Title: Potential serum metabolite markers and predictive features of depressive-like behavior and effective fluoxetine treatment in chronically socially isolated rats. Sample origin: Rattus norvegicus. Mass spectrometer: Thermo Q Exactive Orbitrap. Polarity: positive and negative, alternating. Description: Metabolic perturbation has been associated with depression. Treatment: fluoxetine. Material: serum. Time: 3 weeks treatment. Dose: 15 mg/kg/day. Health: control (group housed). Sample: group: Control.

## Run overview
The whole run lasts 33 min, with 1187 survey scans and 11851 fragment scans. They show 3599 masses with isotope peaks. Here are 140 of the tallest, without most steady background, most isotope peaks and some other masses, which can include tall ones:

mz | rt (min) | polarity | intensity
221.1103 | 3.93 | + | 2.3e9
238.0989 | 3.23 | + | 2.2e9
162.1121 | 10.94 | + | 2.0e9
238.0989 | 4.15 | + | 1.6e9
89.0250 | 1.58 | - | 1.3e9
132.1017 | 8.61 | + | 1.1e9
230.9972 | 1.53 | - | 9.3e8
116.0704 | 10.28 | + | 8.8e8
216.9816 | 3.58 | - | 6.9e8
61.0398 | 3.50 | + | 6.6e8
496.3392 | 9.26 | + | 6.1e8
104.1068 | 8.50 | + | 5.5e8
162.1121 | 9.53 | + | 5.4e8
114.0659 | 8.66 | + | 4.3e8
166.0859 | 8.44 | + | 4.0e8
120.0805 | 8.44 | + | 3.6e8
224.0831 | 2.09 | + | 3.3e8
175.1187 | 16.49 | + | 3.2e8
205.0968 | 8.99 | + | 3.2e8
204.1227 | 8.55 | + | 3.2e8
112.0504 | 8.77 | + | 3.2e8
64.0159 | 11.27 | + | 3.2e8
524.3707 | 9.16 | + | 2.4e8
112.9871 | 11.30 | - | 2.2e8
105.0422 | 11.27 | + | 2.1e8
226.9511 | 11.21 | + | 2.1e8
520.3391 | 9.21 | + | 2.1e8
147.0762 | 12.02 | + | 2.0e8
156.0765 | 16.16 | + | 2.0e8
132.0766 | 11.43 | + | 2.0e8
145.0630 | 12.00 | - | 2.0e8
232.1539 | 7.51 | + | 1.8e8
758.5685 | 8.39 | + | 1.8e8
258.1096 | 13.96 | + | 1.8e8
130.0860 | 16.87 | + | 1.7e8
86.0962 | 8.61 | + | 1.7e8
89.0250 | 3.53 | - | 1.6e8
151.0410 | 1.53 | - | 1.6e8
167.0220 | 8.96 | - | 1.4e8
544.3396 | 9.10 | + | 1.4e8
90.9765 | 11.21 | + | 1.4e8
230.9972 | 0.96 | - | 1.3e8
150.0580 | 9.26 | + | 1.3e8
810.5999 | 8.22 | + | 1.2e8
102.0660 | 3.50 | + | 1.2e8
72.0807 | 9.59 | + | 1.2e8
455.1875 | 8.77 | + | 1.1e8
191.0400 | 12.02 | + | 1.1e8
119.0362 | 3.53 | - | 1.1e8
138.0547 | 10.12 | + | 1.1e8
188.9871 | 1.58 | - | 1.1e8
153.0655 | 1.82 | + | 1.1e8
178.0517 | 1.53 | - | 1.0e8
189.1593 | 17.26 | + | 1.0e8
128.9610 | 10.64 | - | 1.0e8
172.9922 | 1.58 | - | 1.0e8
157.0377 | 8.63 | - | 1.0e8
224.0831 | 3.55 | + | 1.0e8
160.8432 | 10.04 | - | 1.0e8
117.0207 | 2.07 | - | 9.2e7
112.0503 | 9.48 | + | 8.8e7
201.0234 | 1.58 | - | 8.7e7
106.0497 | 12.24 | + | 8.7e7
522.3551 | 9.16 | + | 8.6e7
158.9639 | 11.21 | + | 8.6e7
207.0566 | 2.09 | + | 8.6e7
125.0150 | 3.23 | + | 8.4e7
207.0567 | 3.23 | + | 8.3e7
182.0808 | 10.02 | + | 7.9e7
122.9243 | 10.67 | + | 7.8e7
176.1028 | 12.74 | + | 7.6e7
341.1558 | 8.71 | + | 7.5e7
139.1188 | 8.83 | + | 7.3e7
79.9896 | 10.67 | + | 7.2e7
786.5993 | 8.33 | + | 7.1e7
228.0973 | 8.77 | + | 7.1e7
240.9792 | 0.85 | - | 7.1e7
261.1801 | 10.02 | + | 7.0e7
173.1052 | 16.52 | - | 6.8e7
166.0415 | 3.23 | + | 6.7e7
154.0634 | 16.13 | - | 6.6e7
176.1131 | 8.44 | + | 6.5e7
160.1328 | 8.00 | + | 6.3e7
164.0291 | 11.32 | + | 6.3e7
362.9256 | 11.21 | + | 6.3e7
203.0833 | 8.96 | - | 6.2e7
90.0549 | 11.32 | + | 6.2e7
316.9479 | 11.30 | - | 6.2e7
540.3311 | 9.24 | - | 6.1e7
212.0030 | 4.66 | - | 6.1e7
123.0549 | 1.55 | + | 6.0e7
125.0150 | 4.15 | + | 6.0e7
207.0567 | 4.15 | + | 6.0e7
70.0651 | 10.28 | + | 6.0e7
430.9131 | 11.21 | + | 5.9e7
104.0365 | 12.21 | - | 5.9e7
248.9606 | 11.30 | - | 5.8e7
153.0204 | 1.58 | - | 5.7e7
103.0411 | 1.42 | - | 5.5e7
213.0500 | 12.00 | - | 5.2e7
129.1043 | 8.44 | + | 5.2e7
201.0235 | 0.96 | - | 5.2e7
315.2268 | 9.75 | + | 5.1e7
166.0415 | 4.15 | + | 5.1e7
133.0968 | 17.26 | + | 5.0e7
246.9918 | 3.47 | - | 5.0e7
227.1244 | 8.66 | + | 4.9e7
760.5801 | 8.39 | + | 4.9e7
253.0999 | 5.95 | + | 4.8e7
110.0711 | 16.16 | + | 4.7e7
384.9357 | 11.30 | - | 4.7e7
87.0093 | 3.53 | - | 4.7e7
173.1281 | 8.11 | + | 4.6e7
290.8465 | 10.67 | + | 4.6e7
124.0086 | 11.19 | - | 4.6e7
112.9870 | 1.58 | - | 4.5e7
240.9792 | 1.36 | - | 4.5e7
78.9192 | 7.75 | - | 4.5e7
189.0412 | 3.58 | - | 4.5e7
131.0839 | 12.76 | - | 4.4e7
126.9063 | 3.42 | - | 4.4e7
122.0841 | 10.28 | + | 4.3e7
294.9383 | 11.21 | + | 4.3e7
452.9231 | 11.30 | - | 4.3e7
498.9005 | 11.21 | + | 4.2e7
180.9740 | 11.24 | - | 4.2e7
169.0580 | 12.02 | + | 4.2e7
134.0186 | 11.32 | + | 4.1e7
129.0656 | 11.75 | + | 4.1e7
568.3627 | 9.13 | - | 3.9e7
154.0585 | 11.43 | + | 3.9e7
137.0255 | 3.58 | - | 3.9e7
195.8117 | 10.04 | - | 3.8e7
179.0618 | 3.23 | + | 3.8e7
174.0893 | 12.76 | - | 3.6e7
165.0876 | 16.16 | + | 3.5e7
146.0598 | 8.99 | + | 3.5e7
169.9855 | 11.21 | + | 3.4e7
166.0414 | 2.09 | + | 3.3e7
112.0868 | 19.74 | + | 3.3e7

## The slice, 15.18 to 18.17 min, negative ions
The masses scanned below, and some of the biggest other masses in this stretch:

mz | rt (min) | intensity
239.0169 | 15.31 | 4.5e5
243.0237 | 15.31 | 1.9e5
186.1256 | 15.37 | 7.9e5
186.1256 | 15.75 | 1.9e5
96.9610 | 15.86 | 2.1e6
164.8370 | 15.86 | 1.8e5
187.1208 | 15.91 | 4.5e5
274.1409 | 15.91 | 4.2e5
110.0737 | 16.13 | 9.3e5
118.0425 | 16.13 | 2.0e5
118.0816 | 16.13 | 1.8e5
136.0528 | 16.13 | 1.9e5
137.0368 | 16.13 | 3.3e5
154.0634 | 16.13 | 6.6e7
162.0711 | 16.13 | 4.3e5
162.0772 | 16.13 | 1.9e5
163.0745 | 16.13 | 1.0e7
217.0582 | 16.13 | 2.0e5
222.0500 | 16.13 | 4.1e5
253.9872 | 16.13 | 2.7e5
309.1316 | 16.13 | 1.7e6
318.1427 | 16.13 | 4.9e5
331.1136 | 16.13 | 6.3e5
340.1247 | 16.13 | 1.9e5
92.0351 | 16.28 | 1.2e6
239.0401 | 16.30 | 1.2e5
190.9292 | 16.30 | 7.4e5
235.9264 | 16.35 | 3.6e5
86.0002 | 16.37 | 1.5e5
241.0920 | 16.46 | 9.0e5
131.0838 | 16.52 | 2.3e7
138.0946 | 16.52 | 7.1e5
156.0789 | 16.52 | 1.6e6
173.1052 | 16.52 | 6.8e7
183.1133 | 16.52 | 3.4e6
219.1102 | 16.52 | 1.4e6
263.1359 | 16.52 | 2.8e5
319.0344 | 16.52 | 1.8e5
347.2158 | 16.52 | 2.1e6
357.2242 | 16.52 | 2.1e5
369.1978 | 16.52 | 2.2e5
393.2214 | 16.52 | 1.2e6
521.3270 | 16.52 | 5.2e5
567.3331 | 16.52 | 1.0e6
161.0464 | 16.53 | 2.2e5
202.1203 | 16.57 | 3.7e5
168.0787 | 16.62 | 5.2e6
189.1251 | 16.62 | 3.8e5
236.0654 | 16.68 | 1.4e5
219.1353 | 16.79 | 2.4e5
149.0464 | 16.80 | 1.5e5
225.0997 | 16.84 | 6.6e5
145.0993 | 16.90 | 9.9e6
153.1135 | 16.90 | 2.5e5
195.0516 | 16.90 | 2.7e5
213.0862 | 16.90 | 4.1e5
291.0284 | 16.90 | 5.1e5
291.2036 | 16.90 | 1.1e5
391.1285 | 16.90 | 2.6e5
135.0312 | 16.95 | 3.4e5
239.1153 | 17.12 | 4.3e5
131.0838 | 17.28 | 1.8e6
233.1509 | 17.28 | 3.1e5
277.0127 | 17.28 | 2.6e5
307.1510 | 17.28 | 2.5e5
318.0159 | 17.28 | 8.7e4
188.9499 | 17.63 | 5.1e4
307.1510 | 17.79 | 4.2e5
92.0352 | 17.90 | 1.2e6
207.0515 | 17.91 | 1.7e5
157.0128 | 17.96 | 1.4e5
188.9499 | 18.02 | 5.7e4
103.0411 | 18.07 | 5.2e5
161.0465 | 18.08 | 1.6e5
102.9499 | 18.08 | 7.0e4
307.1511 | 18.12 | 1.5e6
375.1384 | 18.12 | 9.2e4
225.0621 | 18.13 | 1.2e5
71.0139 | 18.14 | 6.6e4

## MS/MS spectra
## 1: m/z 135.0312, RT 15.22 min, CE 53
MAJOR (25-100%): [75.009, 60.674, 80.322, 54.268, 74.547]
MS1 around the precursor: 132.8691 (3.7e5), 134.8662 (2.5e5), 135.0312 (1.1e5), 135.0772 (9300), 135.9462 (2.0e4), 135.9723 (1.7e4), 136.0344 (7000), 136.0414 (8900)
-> Tentative composition C5H3N4O-. This scan alone may not settle the call. The spectrum may be mixed.

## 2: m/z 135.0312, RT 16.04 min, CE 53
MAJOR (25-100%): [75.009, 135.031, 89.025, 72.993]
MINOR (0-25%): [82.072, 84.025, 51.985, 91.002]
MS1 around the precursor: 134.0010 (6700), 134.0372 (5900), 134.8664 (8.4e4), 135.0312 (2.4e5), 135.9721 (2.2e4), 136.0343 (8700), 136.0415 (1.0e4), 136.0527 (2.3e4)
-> Tentative composition C5H3N4O-. Another ion of the same compound would help confirm this. Much of the strong signal is not assigned to this ion.

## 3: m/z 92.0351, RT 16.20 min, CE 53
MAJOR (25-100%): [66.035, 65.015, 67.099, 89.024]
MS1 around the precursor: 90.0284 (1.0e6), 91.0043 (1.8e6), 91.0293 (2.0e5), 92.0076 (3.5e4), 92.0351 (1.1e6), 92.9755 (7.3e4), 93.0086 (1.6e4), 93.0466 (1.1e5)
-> Tentative composition C2H6NO3-. Much of the strong signal is not assigned to this ion.

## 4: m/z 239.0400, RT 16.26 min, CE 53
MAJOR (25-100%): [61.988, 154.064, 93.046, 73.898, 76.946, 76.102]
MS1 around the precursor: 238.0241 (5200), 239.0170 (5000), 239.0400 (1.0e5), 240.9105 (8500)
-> Tentative composition C7H12N4NaS2-. Another ion of the same compound would help confirm this. Much of the strong signal is not assigned to this ion.

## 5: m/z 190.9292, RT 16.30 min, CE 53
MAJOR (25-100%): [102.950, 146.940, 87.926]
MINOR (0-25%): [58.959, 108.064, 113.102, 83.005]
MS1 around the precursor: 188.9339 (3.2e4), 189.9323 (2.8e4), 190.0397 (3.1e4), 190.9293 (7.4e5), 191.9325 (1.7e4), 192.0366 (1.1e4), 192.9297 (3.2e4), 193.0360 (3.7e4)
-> Likely inorganic or metal-containing ion. Confidence 0.80.

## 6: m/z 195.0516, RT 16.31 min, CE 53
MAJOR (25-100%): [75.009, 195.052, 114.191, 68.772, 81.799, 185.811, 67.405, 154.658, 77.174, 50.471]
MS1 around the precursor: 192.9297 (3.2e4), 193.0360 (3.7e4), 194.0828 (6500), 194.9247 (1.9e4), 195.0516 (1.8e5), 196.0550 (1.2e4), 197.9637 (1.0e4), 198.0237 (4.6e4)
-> Tentative composition C7H7N4O3-. This scan alone may not settle the call. Much of the strong signal is not assigned to this ion.

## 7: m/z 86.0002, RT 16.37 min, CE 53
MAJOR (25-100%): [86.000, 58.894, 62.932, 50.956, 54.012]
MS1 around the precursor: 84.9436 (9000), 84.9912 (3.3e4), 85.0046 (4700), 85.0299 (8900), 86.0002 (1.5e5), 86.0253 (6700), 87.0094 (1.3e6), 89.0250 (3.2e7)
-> Likely inorganic or metal-containing ion. Confidence 0.65.

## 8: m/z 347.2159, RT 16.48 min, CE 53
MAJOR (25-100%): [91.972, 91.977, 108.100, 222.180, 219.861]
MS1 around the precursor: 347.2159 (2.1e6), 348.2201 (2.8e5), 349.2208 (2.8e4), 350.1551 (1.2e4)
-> Tentative composition C12H27N8O4-. Another ion of the same compound would help confirm this. Much of the strong signal is not assigned to this ion.

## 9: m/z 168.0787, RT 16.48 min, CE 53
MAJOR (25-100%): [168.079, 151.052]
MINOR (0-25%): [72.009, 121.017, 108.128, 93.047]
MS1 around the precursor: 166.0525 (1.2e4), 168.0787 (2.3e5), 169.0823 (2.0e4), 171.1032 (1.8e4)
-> Neutral losses: NH3 to 151.052, C2H5NO2 to 93.047. Formula: undetermined. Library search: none.

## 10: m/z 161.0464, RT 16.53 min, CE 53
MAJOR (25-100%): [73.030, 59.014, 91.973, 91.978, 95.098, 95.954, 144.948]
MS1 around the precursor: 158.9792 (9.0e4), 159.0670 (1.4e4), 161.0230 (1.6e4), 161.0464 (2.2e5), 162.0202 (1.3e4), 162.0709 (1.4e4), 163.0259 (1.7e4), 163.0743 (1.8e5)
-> Tentative composition C7H5N4O-. Another ion of the same compound would help confirm this. Much of the strong signal is not assigned to this ion.

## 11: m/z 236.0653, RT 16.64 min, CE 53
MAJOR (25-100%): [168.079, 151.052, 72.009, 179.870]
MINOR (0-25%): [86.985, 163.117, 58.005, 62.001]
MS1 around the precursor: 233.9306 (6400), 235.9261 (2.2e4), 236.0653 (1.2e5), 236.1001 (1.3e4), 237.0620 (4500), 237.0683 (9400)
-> Tentative composition C8H11N3NaO4-. Another ion of the same compound would help confirm this. Confidence 0.62.

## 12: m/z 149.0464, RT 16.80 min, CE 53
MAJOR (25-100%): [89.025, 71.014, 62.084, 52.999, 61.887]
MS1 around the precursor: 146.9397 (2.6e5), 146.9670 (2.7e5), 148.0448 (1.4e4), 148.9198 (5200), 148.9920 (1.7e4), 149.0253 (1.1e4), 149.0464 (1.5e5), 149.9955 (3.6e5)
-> Tentative composition C6H5N4O-. Much of the strong signal is not assigned to this ion.

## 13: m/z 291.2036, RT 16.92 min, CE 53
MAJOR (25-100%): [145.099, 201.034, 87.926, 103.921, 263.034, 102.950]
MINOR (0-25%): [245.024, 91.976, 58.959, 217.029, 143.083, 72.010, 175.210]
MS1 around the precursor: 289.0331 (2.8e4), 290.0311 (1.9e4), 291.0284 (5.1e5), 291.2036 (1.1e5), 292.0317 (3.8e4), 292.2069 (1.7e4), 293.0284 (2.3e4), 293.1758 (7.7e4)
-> The ion at 145.099 would be the monomer if this is a proton-bound dimer. Formula: undetermined. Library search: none. The spectrum may be mixed.

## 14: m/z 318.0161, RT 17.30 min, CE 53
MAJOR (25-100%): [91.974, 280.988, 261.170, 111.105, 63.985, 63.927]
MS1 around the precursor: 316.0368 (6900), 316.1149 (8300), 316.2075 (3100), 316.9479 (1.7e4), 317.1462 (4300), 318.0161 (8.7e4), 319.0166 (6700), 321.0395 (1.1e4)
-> Likely inorganic or metal-containing ion. Confidence 0.65.

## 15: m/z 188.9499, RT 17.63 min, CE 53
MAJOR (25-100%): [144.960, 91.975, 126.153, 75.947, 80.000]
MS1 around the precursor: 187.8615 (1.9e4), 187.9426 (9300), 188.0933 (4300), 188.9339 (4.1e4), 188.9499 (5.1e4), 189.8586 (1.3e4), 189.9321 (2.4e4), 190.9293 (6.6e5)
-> Likely inorganic or metal-containing ion. Confidence 0.65.

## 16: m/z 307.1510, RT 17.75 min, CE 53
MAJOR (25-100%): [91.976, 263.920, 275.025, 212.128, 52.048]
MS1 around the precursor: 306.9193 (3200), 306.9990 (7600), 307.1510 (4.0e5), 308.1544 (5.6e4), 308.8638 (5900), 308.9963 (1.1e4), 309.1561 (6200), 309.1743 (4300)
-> Ion formula C12H23N2O7-; adduct and structure open. This scan alone may not settle the call. Much of the strong signal is not assigned to this ion.

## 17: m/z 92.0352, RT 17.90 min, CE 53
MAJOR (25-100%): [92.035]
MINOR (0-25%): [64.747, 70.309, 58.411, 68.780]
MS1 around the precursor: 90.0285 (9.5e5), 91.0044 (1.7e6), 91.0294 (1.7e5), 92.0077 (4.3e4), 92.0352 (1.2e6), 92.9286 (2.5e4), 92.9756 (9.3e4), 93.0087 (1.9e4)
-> Tentative composition C2H6NO3-. This scan alone may not settle the call.

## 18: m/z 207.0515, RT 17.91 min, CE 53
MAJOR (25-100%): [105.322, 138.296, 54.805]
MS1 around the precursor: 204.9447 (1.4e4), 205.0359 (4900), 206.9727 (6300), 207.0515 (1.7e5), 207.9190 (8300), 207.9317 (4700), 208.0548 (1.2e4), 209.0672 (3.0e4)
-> Tentative composition C7H11O7-. This scan alone may not settle the call. Much of the strong signal is not assigned to this ion.

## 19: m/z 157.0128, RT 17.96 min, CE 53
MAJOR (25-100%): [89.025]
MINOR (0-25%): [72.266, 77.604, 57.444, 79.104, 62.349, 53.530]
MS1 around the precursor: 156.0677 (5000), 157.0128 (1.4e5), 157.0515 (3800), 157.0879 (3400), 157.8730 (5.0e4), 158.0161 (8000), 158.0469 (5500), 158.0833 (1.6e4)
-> Tentative composition C5H2N4NaO-. Another ion of the same compound would help confirm this. Much of the strong signal is not assigned to this ion.

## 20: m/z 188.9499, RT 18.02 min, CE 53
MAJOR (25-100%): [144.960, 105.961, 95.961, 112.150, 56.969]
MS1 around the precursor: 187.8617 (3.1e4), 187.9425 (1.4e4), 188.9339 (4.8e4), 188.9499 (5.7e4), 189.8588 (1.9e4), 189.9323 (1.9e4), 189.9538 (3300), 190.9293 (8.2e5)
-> Likely inorganic or metal-containing ion. Confidence 0.65.

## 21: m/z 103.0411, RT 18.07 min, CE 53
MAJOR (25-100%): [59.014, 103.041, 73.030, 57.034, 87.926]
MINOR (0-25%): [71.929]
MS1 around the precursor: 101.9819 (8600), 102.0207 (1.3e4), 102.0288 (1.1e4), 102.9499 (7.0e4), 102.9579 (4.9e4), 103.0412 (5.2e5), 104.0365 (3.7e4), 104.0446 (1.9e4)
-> Formula: undetermined. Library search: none.

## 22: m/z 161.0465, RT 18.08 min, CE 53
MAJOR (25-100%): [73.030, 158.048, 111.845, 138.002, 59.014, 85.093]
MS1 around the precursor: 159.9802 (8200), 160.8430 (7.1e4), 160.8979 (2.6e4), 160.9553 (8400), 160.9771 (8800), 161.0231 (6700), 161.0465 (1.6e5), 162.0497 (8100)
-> Tentative composition C7H5N4O-. Another ion of the same compound would help confirm this. Much of the strong signal is not assigned to this ion.

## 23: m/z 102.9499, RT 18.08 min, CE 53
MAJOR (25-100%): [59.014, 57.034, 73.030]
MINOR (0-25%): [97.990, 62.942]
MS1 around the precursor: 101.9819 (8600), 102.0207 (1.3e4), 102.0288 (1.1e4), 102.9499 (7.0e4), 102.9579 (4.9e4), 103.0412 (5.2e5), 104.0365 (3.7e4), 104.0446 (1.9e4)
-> Formula: undetermined. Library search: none. The spectrum may be mixed.

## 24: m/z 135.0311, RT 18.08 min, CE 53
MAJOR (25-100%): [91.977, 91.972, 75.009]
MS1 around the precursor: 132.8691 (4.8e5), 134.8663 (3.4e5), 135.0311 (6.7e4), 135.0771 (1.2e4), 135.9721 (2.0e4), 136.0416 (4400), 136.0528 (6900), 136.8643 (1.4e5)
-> Tentative composition C5H3N4O-. This scan alone may not settle the call. The spectrum may be mixed.

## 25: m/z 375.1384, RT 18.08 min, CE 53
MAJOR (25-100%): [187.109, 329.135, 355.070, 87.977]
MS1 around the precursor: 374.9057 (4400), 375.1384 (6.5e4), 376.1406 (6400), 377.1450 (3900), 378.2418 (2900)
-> Neutral losses: CH2O2 to 329.135. Tentative composition C13H24N2NaO9-. Another ion of the same compound would help confirm this. Confidence 0.72.

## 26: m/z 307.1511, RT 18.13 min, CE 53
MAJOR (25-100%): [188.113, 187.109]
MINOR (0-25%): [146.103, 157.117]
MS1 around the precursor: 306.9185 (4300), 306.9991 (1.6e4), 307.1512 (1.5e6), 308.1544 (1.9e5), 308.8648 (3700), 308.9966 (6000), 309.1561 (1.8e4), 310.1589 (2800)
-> Ion formula C12H23N2O7-; adduct and structure open. This scan alone may not settle the call.

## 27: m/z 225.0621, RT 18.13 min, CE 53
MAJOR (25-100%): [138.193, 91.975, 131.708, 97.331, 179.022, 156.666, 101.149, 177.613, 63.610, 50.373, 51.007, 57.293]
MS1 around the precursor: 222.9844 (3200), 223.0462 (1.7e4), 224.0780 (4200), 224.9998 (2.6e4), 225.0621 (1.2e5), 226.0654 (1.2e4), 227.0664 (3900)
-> Neutral losses: C2H6O to 179.022. Tentative composition C8H9N4O4-. Another ion of the same compound would help confirm this. Much of the strong signal is not assigned to this ion.

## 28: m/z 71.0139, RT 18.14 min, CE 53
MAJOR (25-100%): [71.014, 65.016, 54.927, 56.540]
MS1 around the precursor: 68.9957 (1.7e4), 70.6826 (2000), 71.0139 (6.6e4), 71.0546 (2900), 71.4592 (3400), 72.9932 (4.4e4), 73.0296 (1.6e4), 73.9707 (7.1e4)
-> Tentative composition C3H3O2-. Another ion of the same compound would help confirm this.

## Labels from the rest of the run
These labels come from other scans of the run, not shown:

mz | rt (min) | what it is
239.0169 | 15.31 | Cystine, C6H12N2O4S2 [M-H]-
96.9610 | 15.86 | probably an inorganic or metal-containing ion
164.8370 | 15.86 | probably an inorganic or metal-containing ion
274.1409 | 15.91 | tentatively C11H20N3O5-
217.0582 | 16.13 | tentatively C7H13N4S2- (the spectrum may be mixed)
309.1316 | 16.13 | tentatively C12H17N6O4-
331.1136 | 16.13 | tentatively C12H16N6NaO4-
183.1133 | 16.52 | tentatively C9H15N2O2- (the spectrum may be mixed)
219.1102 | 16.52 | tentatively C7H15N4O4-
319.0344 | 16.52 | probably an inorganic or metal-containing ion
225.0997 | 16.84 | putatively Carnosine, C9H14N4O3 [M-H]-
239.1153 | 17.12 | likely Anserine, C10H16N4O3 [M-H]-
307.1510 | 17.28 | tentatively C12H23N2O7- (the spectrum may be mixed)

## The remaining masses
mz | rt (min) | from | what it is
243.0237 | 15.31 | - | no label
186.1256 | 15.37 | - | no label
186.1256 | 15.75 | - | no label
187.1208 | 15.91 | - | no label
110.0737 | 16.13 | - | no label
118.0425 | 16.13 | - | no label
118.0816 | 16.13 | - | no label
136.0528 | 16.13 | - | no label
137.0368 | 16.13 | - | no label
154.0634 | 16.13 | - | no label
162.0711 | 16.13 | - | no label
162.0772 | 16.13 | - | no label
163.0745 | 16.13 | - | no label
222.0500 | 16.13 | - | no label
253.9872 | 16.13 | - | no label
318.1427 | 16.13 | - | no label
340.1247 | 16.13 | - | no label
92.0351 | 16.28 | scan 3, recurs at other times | tentatively C2H6NO3- (the spectrum may be mixed) (perhaps background, or a peak's tail)
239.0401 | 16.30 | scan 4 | tentatively C7H12N4NaS2- (the spectrum may be mixed)
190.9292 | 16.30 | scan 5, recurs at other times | probably an inorganic or metal-containing ion (perhaps background, or a peak's tail)
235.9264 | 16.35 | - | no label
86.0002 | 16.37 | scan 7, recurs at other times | probably an inorganic or metal-containing ion (perhaps background, or a peak's tail)
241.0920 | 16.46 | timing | probably [M-H+HCOONa]- of the molecule that gives 219.1102 (tentatively C6H14N4O2)
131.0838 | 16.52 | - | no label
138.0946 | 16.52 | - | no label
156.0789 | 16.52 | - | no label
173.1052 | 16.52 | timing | probably [M-H]- of the molecule that gives 219.1102 (tentatively C6H14N4O2)
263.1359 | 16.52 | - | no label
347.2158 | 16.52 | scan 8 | tentatively C12H27N8O4- (the spectrum may be mixed), which with 393.2214 and 369.1978 fits [M-H]- of C12H28N8O4
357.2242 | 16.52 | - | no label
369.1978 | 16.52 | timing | probably [M+Na-2H]- of the molecule that gives 347.2158 (tentatively C12H28N8O4)
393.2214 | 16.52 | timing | probably [M+HCOO]- of the molecule that gives 347.2158 (tentatively C12H28N8O4)
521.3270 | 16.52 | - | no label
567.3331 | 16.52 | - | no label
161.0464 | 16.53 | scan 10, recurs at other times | tentatively C7H5N4O- (the spectrum may be mixed) (perhaps background, or a peak's tail)
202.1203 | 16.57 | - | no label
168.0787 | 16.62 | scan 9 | no label
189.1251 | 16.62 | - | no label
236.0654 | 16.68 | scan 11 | tentatively C8H11N3NaO4-
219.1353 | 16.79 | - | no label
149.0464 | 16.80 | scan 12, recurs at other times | tentatively C6H5N4O- (the spectrum may be mixed) (perhaps background, or a peak's tail)
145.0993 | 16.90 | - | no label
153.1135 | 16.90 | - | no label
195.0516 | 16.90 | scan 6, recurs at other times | tentatively C7H7N4O3- (the spectrum may be mixed) (perhaps background, or a peak's tail)
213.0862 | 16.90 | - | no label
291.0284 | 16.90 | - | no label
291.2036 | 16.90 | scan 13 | no label
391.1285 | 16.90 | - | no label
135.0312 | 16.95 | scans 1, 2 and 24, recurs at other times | tentatively C5H3N4O- (the spectrum may be mixed) (perhaps background, or a peak's tail)
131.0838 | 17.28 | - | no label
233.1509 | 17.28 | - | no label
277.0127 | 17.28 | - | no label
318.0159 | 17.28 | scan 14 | probably an inorganic or metal-containing ion
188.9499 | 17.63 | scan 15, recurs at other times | probably an inorganic or metal-containing ion (perhaps background, or a peak's tail)
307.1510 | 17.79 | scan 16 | probably C12H23N2O7- (the spectrum may be mixed)
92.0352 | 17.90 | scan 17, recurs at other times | tentatively C2H6NO3- (perhaps background, or a peak's tail)
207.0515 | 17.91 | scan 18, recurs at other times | tentatively C7H11O7- (the spectrum may be mixed) (perhaps background, or a peak's tail)
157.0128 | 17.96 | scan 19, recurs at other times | tentatively C5H2N4NaO- (the spectrum may be mixed) (perhaps background, or a peak's tail)
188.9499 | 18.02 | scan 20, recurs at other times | probably an inorganic or metal-containing ion (perhaps background, or a peak's tail)
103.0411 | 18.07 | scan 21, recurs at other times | no label (perhaps background, or a peak's tail)
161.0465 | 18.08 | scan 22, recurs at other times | tentatively C7H5N4O- (the spectrum may be mixed) (perhaps background, or a peak's tail)
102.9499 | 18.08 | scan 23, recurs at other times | no label (perhaps background, or a peak's tail)
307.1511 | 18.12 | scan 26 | probably C12H23N2O7-
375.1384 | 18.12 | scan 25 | tentatively C13H24N2NaO9-
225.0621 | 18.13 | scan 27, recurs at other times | tentatively C8H9N4O4- (the spectrum may be mixed) (perhaps background, or a peak's tail)
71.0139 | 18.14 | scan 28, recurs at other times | tentatively C3H3O2- (perhaps background, or a peak's tail)

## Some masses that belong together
- At 16.52 min, 3 masses probably come from one molecule, C12H28N8O4: 347.2158 [M-H]-, 393.2214 [M+HCOO]- and 369.1978 [M+Na-2H]-.
- At 16.52 min, 3 masses probably come from one molecule, C6H14N4O2: 219.1102 [M+HCOO]-, 173.1052 [M-H]- and 241.0920 [M-H+HCOONa]-.